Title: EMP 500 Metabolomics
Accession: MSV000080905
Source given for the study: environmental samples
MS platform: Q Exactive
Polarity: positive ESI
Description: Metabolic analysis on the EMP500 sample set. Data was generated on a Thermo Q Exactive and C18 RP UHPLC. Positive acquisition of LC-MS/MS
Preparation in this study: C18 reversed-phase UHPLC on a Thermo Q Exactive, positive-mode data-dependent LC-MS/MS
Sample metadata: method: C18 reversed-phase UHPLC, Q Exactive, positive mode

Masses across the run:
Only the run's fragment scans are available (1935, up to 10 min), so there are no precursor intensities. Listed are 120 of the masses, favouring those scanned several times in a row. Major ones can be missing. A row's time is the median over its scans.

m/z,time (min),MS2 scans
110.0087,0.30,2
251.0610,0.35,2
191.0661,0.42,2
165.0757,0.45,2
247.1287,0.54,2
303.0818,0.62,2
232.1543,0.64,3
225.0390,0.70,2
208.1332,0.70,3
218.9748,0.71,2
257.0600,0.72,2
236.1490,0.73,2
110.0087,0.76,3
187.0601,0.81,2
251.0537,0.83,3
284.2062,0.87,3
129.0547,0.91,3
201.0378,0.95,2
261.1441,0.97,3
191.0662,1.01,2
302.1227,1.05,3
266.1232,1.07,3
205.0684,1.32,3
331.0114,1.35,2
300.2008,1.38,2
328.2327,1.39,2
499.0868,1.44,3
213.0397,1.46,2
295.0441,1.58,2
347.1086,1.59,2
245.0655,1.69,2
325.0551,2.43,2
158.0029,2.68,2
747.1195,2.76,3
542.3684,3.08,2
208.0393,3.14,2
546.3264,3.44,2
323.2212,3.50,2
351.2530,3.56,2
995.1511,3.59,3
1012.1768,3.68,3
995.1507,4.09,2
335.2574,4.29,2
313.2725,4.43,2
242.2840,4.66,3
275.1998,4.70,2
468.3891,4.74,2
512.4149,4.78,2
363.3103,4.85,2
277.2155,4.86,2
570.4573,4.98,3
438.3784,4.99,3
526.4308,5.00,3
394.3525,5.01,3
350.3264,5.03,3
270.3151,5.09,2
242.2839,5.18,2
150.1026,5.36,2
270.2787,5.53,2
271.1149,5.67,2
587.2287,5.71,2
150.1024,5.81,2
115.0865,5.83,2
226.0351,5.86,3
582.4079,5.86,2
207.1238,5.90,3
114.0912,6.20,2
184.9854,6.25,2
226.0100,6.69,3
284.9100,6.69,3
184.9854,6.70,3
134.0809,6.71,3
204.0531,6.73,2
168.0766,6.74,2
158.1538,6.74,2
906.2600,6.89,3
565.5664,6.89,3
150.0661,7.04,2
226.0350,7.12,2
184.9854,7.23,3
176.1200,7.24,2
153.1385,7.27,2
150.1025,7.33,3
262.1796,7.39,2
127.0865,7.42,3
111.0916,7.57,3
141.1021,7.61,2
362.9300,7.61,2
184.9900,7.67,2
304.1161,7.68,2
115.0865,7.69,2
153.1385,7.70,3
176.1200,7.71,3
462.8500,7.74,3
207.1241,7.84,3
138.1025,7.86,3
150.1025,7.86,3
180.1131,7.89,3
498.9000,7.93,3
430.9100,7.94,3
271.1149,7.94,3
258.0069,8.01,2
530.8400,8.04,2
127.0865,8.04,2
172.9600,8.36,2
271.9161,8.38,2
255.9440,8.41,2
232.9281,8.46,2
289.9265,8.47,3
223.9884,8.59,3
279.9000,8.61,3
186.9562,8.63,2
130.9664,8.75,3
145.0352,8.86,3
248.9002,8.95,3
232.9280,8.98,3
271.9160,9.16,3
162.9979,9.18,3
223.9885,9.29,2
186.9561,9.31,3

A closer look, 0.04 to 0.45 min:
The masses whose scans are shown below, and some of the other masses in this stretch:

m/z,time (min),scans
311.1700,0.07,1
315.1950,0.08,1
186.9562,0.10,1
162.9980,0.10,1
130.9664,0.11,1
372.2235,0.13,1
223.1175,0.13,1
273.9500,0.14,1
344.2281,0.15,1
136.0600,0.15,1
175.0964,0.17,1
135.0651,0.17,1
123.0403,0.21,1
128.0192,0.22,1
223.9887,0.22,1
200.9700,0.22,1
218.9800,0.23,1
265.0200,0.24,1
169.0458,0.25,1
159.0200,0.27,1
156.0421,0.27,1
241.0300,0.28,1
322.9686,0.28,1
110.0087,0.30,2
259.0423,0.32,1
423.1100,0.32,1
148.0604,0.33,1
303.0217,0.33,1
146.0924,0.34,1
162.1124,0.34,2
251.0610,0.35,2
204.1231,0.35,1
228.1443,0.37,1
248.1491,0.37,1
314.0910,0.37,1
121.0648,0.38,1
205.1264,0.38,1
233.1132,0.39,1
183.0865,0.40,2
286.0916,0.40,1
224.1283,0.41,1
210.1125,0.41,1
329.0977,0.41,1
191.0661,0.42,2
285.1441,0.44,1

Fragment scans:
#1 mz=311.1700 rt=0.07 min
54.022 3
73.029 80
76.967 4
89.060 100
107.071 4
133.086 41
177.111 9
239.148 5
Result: Ion C13H27O8+, likely [M+H]+ of C13H26O8; structure open. Confidence 0.98.
Ranked candidates for C13H26O8 [M+H]+:
- O=COCCOCCOCCOCCOCCOCCO 58%
- O=C(O)CCOCCOCCOCCOCCOCCO 3%
- other 39%
Peak formulas, by exact mass:
- m/z 73.029 C3H5O2+
- m/z 89.060 C4H9O2+
- m/z 107.071 C4H11O3+
- m/z 133.086 C6H13O3+
- m/z 177.111 C8H17O4+
- m/z 239.148 C10H23O6+

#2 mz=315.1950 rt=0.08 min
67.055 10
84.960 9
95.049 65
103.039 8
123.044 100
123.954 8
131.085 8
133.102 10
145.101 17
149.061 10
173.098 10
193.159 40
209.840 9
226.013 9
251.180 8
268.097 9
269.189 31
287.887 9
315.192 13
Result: The ion is C20H27O3+. Confidence 1.00.
Peak formulas, by exact mass:
- m/z 67.055 C5H7+
- m/z 95.049 C6H7O+
- m/z 103.039 C4H7O3+
- m/z 123.044 C7H7O2+
- m/z 131.085 C10H11+
- m/z 145.101 C11H13+
- m/z 149.061 C9H9O2+
- m/z 193.159 C13H21O+
- m/z 251.180 C19H23+
- m/z 269.189 C19H25O+
- m/z 315.192 C20H27O3+ precursor

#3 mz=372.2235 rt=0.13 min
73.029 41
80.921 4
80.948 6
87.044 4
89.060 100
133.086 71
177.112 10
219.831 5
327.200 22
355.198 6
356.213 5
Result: Ion C15H34NO9+, likely [M+NH4]+ of C15H30O9; structure open. Confidence 0.99.
Ranked candidates for C15H30O9 [M+NH4]+:
- O=COCCOCCOCCOCCOCCOCCOCCO (in silico) 22%
- O=C(O)CCOCCOCCOCCOCCOCCOCCO 5%
- other 73%
Peak formulas, by exact mass:
- m/z 73.029 C3H5O2+
- m/z 87.044 C4H7O2+
- m/z 89.060 C4H9O2+
- m/z 133.086 C6H13O3+
- m/z 177.112 C8H17O4+
- m/z 327.200 C14H31O8+
- m/z 355.198 C15H31O9+

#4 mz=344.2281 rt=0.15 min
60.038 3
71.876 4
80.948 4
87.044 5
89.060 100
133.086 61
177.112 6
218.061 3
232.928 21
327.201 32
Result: C14H30O8, seen as [M+NH4]+; assigned to heptaethylene glycol, OCCOCCOCCOCCOCCOCCOCCO. Confidence 0.94. Likely class: Organooxygen compounds.
Ranked candidates for C14H30O8 [M+NH4]+:
- heptaethylene glycol, OCCOCCOCCOCCOCCOCCOCCO 94%
- other 6%
Peak formulas, by exact mass:
- m/z 87.044 C4H7O2+
- m/z 89.060 C4H9O2+
- m/z 133.086 C6H13O3+
- m/z 177.112 C8H17O4+
- m/z 327.201 C14H31O8+

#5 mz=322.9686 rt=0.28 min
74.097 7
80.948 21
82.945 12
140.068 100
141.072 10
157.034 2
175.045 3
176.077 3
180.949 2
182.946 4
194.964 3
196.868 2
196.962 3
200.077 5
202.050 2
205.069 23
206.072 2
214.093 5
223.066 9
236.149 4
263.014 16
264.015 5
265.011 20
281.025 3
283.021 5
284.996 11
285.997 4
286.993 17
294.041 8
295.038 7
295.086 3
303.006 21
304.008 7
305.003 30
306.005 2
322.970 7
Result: Losses from the precursor: HCl to 286.993. By mass alone: 74.097 C4H12N+. No formula scored well. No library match.

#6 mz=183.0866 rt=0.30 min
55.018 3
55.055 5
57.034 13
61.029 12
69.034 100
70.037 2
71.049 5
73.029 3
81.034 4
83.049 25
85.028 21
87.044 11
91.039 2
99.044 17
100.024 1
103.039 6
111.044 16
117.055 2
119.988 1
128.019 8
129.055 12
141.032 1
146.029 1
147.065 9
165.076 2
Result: Level 3: C6H14O6 | [M+H]+ | Mannitol or isomer | OC(CO)C(O)C(O)C(O)CO Isomers are not excluded.
Peak formulas, by exact mass:
- m/z 55.018 C3H3O+
- m/z 55.055 C4H7+
- m/z 57.034 C3H5O+
- m/z 61.029 C2H5O2+
- m/z 69.034 C4H5O+
- m/z 71.049 C4H7O+
- m/z 73.029 C3H5O2+
- m/z 81.034 C5H5O+
- m/z 83.049 C5H7O+
- m/z 85.028 C4H5O2+
- m/z 87.044 C4H7O2+
- m/z 91.039 C3H7O3+
- m/z 99.044 C5H7O2+
- m/z 103.039 C4H7O3+
- m/z 111.044 C6H7O2+
- m/z 117.055 C5H9O3+
- m/z 129.055 C6H9O3+
- m/z 147.065 C6H11O4+
- m/z 165.076 C6H13O5+

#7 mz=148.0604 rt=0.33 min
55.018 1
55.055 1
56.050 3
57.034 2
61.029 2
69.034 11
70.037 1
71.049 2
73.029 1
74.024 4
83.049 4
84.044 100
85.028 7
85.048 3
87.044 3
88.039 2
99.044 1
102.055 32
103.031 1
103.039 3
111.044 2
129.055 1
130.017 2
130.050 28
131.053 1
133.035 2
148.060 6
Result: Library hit: glutamic acid; C5H9NO4; [M+H]+; C(N)(CCC(=O)O)C(=O)O.
Peak formulas, by exact mass:
- m/z 56.050 C3H6N+
- m/z 84.044 C4H6NO+
- m/z 85.028 C4H5O2+
- m/z 102.055 C4H8NO2+
- m/z 130.050 C5H8NO3+
- m/z 148.060 C5H10NO4+ precursor

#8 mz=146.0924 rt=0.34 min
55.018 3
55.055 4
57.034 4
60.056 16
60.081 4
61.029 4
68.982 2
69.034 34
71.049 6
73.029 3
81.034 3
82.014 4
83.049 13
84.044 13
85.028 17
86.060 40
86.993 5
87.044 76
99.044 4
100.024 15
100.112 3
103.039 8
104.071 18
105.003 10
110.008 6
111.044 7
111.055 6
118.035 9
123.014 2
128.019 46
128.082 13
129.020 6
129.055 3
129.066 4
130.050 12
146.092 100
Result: Ion C5H12N3O2+, likely [M+H]+ of C5H11N3O2; structure open. Confidence 0.96.
Ranked candidates for C5H11N3O2 [M+H]+:
- 4-guanidinobutanoic acid, NC(N)=NCCCC(=O)O 41%
- 4-(hydrazinylmethylideneamino)butanoic acid, NN=CNCCCC(=O)O 18%
- other 41%
Peak formulas, by exact mass:
- m/z 55.018 C3H3O+
- m/z 55.055 C4H7+
- m/z 57.034 C3H5O+
- m/z 60.081 C3H10N+
- m/z 61.029 C2H5O2+
- m/z 69.034 C4H5O+
- m/z 71.049 C4H7O+
- m/z 84.044 C4H6NO+
- m/z 85.028 C4H5O2+
- m/z 86.060 C4H8NO+
- m/z 87.044 C4H7O2+
- m/z 104.071 C4H10NO2+
- m/z 111.055 C5H7N2O+
- m/z 128.082 C5H10N3O+
- m/z 129.066 C5H9N2O2+
- m/z 146.092 C5H12N3O2+ precursor

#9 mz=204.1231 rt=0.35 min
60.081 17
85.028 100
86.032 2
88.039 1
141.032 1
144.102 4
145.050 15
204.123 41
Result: The ion is C9H18NO4+. Confidence 1.00.
Peak formulas, by exact mass:
- m/z 60.081 C3H10N+
- m/z 85.028 C4H5O2+
- m/z 145.050 C6H9O4+
- m/z 204.123 C9H18NO4+ precursor

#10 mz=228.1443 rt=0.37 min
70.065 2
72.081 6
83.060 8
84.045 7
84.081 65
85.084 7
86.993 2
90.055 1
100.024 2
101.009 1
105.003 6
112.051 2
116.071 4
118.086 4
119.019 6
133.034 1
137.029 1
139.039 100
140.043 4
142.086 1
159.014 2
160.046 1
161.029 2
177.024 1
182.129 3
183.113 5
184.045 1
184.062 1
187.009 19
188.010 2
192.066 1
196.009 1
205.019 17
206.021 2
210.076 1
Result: Best ion formula, uncertain: C8H22NO6+. Another ion of the same compound would help confirm this. Some main peaks are unassigned, so the spectrum may be mixed.

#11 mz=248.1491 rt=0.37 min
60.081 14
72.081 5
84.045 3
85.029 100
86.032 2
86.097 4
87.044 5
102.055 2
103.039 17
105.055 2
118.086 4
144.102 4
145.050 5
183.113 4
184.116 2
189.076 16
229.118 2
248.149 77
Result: C11H21NO5, seen as [M+H]+: CAR 4:0;O.
Peak formulas, by exact mass:
- m/z 60.081 C3H10N+
- m/z 85.029 C4H5O2+
- m/z 103.039 C4H7O3+
- m/z 144.102 C7H14NO2+
- m/z 189.076 C8H13O5+
- m/z 248.149 C11H22NO5+ precursor

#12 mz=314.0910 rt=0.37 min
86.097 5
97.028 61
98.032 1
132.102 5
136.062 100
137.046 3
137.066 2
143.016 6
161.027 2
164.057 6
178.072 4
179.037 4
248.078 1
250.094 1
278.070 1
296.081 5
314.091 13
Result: Tentative: 5'-Deoxy-5'-(methylsulfinyl)adenosine (C11H15N5O4S, [M+H]+), CS(=O)CC1OC(n2cnc3c(N)ncnc32)C(O)C1O, or a close isomer.
Peak formulas, by exact mass:
- m/z 97.028 C5H5O2+
- m/z 136.062 C5H6N5+
- m/z 143.016 C6H7O2S+
- m/z 164.057 C6H6N5O+
- m/z 178.072 C7H8N5O+
- m/z 314.091 C11H16N5O4S+ precursor

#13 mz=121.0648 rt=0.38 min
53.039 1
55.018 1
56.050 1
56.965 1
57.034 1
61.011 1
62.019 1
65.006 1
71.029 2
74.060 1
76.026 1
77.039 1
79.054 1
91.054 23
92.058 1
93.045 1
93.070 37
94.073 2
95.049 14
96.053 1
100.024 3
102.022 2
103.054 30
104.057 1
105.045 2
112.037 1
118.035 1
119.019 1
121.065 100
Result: The ion is C8H9O+. Confidence 1.00.
Peak formulas, by exact mass:
- m/z 91.054 C7H7+
- m/z 93.070 C7H9+
- m/z 95.049 C6H7O+
- m/z 103.054 C8H7+
- m/z 121.065 C8H9O+ precursor

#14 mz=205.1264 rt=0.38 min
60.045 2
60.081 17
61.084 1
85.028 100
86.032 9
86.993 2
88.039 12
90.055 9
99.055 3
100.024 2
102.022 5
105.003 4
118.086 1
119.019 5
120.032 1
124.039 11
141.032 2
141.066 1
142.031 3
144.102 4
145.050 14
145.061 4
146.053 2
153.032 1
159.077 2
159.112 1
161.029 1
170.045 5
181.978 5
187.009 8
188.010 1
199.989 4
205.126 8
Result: The ion is C9H18NO4+. The selected precursor is its M+1 isotope peak. Confidence 0.98.

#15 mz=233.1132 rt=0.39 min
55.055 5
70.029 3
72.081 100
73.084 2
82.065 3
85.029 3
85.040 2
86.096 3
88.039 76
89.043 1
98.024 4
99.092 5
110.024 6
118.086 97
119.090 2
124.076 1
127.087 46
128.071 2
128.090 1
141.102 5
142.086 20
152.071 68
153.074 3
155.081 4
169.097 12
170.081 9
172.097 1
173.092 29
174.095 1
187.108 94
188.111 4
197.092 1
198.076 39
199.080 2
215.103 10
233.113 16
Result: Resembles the [M+H]+ spectrum of aspartylleucine (CC(C)CC(NC(=O)C(N)CC(=O)O)C(=O)O, m/z 247.1288); the precursor differs by -CH2. Likely C9H16N2O5, observed as [M+H]+. Most simply one CH2 fewer (demethylated form or lower homolog), position undetermined. Treat the relationship as a lead only.
Peak formulas, by exact mass:
- m/z 55.055 C4H7+
- m/z 70.029 C3H4NO+
- m/z 72.081 C4H10N+
- m/z 85.040 C3H5N2O+
- m/z 86.096 C5H12N+
- m/z 88.039 C3H6NO2+
- m/z 98.024 C4H4NO2+
- m/z 99.092 C5H11N2+
- m/z 110.024 C5H4NO2+
- m/z 118.086 C5H12NO2+
- m/z 127.087 C6H11N2O+
- m/z 141.102 C7H13N2O+
- m/z 142.086 C7H12NO2+
- m/z 152.071 C8H10NO2+
- m/z 155.081 C7H11N2O2+
- m/z 169.097 C8H13N2O2+
- m/z 170.081 C8H12NO3+
- m/z 173.092 C7H13N2O3+
- m/z 187.108 C8H15N2O3+
- m/z 198.076 C9H12NO4+
- m/z 215.103 C9H15N2O4+
- m/z 233.113 C9H17N2O5+ precursor

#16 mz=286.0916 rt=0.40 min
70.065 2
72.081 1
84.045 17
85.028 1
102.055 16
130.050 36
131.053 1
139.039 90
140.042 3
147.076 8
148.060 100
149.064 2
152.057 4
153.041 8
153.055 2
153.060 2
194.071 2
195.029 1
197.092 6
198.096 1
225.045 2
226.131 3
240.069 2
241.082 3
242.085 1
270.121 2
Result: Ion C12H16NO7+, likely [M+H]+ of C12H15NO7; structure open. Confidence 0.89.
Peak formulas, by exact mass:
- m/z 84.045 C4H6NO+
- m/z 102.055 C4H8NO2+
- m/z 130.050 C5H8NO3+
- m/z 139.039 C7H7O3+
- m/z 148.060 C5H10NO4+

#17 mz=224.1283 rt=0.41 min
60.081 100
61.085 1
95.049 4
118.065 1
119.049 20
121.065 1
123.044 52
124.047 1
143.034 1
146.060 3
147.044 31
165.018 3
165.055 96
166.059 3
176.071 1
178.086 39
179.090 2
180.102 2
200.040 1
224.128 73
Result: The ion is C12H18NO3+. Confidence 1.00.
Peak formulas, by exact mass:
- m/z 60.081 C3H10N+
- m/z 119.049 C8H7O+
- m/z 123.044 C7H7O2+
- m/z 147.044 C9H7O2+
- m/z 165.055 C9H9O3+
- m/z 178.086 C10H12NO2+
- m/z 224.128 C12H18NO3+ precursor

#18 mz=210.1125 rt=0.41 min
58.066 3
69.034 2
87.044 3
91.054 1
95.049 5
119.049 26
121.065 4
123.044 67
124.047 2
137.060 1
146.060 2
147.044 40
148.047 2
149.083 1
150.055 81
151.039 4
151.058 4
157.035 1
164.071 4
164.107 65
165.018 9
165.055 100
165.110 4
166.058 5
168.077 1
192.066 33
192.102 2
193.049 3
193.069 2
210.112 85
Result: Ion C11H16NO3+, likely [M+H]+ of C11H15NO3; structure open. Confidence 0.97. Likely class: Carboxylic acids and derivatives.
Ranked candidates for C11H15NO3 [M+H]+:
- CN(C)C(Cc1ccc(O)cc1)C(=O)O 24%
- other 76%
Peak formulas, by exact mass:
- m/z 95.049 C6H7O+
- m/z 119.049 C8H7O+
- m/z 121.065 C8H9O+
- m/z 123.044 C7H7O2+
- m/z 147.044 C9H7O2+
- m/z 150.055 C8H8NO2+
- m/z 164.071 C9H10NO2+
- m/z 164.107 C10H14NO+
- m/z 165.055 C9H9O3+
- m/z 210.112 C11H16NO3+ precursor

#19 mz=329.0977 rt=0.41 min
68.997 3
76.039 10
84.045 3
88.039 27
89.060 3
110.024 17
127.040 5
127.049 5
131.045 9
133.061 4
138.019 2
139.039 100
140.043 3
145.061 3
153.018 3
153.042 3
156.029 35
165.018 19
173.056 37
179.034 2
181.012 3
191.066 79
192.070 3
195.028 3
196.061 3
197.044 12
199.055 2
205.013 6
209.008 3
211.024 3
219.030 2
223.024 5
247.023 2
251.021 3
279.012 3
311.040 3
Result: Best ion formula, uncertain: C13H17N2O8+. Confidence 0.57.
Peak formulas, by exact mass:
- m/z 76.039 C2H6NO2+
- m/z 88.039 C3H6NO2+
- m/z 110.024 C5H4NO2+
- m/z 131.045 C4H7N2O3+
- m/z 139.039 C7H7O3+
- m/z 156.029 C6H6NO4+
- m/z 165.018 C8H5O4+
- m/z 173.056 C6H9N2O4+
- m/z 191.066 C6H11N2O5+
- m/z 197.044 C9H9O5+
- m/z 223.024 C10H7O6+

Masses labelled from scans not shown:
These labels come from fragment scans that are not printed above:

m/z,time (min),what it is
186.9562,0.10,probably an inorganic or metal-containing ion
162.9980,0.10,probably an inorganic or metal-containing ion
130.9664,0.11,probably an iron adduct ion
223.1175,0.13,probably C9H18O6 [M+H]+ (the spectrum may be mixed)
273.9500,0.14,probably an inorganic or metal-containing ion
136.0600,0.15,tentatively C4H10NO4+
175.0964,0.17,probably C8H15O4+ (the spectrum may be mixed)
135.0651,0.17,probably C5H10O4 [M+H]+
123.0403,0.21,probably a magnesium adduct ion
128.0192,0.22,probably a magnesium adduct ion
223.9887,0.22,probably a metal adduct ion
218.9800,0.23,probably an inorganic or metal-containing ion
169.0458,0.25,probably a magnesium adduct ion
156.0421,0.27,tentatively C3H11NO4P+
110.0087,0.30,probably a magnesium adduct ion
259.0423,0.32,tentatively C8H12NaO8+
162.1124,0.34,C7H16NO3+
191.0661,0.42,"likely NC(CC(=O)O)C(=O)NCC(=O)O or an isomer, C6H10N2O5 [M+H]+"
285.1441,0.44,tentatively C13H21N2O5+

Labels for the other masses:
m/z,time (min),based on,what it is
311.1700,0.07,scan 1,probably C13H26O8 [M+H]+
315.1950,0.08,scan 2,C20H27O3+
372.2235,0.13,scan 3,probably C15H30O9 [M+NH4]+
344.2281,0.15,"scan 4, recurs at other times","heptaethylene glycol, C14H30O8 [M+NH4]+, usually a lab contaminant (perhaps background, or a peak's tail)"
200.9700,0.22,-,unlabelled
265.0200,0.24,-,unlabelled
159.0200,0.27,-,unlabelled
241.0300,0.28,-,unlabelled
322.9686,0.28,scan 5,unlabelled
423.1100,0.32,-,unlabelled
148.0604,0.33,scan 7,"putatively glutamic acid, C5H9NO4 [M+H]+"
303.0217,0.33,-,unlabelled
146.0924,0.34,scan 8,probably C5H11N3O2 [M+H]+
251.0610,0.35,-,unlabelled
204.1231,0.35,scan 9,C9H18NO4+
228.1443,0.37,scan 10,tentatively C8H22NO6+ (the spectrum may be mixed)
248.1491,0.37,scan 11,"putatively CAR 4:0;O, C11H21NO5 [M+H]+"
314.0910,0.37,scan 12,"tentatively 5'-Deoxy-5'-(methylsulfinyl)adenosine or an isomer, C11H15N5O4S [M+H]+"
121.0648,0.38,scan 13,C8H9O+
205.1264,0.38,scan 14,perhaps an isotope peak of C9H18NO4+
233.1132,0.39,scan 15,probably C9H16N2O5 [M+H]+
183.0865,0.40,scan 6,"tentatively Mannitol or an isomer, C6H14O6 [M+H]+"
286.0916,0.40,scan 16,probably C12H15NO7 [M+H]+
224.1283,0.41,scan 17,C12H18NO3+
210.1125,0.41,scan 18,probably C11H15NO3 [M+H]+
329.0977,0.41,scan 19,tentatively C13H17N2O8+